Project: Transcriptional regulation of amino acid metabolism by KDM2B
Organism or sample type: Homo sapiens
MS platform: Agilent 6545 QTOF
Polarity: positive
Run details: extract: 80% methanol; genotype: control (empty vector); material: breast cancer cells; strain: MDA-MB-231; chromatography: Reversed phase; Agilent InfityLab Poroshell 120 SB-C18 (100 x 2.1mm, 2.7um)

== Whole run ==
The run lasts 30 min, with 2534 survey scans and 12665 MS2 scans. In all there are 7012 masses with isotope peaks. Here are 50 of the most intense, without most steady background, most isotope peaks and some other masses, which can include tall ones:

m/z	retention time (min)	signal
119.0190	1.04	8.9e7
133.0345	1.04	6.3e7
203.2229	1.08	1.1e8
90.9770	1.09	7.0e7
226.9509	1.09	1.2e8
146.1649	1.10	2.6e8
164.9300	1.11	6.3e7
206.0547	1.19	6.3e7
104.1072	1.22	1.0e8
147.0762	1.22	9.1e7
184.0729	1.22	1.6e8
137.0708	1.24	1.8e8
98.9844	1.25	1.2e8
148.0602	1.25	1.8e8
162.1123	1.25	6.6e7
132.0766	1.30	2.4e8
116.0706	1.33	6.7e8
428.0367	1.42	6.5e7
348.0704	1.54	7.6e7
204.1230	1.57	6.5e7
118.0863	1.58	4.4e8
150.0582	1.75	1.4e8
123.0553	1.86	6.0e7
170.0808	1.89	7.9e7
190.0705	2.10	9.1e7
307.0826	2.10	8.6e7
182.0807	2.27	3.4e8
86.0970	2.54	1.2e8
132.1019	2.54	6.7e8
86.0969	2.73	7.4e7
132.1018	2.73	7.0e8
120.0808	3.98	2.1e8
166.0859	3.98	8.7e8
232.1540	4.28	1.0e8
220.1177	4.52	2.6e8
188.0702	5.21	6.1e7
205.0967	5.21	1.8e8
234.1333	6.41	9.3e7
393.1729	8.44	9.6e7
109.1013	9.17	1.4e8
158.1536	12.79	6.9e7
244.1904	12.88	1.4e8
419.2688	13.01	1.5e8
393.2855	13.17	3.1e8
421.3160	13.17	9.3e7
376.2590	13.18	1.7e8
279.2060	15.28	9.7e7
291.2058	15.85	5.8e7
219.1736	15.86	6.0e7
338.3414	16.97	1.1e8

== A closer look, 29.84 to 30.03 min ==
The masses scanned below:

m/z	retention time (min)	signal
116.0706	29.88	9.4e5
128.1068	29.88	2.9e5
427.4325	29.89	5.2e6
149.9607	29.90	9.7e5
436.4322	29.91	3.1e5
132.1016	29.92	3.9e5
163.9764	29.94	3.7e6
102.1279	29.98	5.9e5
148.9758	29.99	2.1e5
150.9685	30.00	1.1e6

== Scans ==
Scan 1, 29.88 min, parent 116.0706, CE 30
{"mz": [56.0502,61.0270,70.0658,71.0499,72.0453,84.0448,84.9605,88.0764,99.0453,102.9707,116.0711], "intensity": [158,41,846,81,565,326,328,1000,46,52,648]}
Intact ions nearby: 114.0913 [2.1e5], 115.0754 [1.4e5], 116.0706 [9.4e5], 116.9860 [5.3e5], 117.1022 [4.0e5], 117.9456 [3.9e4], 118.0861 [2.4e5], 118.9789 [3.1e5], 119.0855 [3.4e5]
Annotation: C5H10NO2+; most likely C5H9NO2 as [M+H]+. No structure assigned.
Peak assignments: m/z 56.0502 C3H6N+ loss of C2H4O2 | m/z 70.0658 C4H8N+ loss of CH2O2 | m/z 71.0499 C4H7O+ loss of CH3NO | m/z 72.0453 C3H6NO+ loss of C2H4O | m/z 84.0448 C4H6NO+ loss of CH4O | m/z 88.0764 C4H10NO+ loss of CO | m/z 99.0453 C5H7O2+ loss of NH3 | m/z 116.0711 C5H10NO2+ precursor

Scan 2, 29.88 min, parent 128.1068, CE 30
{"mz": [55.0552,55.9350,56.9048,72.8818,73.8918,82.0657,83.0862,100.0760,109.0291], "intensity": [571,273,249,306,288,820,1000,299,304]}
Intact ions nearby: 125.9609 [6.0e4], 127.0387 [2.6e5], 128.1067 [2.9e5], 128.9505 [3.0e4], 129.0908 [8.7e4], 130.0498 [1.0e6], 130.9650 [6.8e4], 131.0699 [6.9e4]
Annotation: C7H14NO+; most likely C7H13NO as [M+H]+. No structure assigned.
Peak assignments: m/z 55.0552 C4H7+ loss of C3H7NO | m/z 82.0657 C5H8N+ loss of C2H6O | m/z 83.0862 C6H11+ loss of CH3NO | m/z 100.0760 C5H10NO+ loss of C2H4
Ranked candidates for C7H13NO [M+H]+: N-Cyclohexylformamide, O=CNC1CCCCC1, p=0.25 | Cyclohexanecarboxamide, NC(=O)C1CCCCC1, p=0.04 | not listed, p=0.71

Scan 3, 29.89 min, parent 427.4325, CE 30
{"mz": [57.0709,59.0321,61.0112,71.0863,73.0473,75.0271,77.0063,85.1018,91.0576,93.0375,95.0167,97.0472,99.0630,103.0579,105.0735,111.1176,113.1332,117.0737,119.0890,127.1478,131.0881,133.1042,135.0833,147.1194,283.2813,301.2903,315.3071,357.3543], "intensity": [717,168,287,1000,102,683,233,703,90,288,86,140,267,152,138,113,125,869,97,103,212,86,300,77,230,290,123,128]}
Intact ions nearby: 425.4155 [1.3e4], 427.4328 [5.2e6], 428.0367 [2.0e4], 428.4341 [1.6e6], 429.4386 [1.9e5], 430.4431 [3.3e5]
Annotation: Fragments with one fitting formula: 113.1332 C8H17+, 111.1176 C8H15+, 85.1018 C6H13+.

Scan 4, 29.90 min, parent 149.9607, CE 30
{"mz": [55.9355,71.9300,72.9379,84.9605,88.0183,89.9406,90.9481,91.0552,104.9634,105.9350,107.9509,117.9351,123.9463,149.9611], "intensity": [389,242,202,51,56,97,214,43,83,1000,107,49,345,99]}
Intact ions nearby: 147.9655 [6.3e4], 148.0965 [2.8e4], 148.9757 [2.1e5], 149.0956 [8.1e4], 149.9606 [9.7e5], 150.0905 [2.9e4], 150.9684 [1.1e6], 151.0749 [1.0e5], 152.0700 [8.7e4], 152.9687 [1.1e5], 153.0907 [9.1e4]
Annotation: Reads as inorganic or metal-containing ion.

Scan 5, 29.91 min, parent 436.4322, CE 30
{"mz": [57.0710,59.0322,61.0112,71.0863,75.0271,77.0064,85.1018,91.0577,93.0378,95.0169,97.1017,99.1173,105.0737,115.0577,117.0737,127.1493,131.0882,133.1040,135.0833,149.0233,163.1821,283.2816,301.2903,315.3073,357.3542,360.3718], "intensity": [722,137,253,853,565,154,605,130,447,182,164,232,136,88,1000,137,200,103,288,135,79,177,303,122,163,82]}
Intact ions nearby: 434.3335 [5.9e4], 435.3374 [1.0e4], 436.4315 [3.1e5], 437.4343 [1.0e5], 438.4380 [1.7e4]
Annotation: Fragments with one fitting formula: 99.1173 C7H15+, 97.1017 C7H13+, 85.1018 C6H13+.

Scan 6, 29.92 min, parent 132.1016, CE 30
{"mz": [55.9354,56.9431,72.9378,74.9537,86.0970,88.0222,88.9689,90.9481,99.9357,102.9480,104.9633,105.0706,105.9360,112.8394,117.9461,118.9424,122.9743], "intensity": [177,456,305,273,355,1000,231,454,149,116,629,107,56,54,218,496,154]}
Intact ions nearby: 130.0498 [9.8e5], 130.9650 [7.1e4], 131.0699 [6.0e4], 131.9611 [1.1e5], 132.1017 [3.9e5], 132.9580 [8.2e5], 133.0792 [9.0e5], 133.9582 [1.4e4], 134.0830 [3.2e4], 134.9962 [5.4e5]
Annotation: Ion formula C6H14NO2+; adduct and structure open. Some main peaks are unassigned, so the spectrum may be mixed.

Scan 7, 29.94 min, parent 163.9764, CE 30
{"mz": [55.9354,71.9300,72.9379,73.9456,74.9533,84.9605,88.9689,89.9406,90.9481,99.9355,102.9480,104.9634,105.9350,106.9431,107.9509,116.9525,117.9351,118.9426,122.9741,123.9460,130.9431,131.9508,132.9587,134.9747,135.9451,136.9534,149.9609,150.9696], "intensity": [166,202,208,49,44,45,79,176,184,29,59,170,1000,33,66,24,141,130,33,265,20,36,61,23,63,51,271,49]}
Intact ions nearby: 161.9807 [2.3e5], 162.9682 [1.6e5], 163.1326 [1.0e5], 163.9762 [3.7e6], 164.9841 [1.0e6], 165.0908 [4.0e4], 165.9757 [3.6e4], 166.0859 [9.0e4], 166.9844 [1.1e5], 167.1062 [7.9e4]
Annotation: Reads as inorganic or metal-containing ion.

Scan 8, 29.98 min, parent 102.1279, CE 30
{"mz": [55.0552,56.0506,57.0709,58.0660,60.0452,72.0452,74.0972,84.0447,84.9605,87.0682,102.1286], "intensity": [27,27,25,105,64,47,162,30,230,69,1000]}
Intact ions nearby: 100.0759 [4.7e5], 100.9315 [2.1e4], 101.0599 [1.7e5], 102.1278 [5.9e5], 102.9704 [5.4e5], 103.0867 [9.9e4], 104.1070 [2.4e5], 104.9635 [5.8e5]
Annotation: Ion formula probably C6H16N+.

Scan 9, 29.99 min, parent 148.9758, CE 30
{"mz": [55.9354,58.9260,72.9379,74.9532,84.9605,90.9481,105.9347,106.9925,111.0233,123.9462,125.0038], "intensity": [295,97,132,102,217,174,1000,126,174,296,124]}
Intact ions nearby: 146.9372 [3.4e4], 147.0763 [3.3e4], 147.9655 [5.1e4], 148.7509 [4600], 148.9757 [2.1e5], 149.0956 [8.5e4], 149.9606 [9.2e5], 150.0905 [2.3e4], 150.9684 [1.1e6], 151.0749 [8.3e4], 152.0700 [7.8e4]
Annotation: Reads as inorganic or metal-containing ion.

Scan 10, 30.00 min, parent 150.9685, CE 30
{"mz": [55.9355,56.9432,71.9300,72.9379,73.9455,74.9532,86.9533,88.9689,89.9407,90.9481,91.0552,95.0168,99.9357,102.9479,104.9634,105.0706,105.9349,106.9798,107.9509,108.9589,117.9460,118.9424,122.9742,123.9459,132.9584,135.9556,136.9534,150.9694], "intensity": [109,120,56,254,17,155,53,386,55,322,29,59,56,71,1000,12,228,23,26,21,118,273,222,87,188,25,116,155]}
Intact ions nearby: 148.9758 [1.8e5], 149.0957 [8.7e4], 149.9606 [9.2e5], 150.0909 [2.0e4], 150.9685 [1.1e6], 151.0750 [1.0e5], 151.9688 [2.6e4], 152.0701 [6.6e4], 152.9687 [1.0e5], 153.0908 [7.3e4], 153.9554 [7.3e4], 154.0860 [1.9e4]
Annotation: Reads as inorganic or metal-containing ion.

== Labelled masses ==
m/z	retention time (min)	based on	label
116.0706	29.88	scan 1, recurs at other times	probably C5H9NO2 [M+H]+ (perhaps background, or a peak's tail)
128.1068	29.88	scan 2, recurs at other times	probably C7H13NO [M+H]+ (perhaps background, or a peak's tail)
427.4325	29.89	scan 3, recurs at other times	unknown (perhaps background, or a peak's tail)
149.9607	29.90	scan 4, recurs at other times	probably an inorganic or metal-containing ion (perhaps background, or a peak's tail)
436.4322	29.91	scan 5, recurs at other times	unknown (perhaps background, or a peak's tail)
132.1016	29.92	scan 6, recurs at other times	probably C6H14NO2+ (the spectrum may be mixed) (perhaps background, or a peak's tail)
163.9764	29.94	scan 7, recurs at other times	probably an inorganic or metal-containing ion (perhaps background, or a peak's tail)
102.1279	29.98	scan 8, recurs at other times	tentatively C6H16N+ (perhaps background, or a peak's tail)
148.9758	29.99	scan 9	probably an inorganic or metal-containing ion
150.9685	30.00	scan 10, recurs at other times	probably an inorganic or metal-containing ion (perhaps background, or a peak's tail)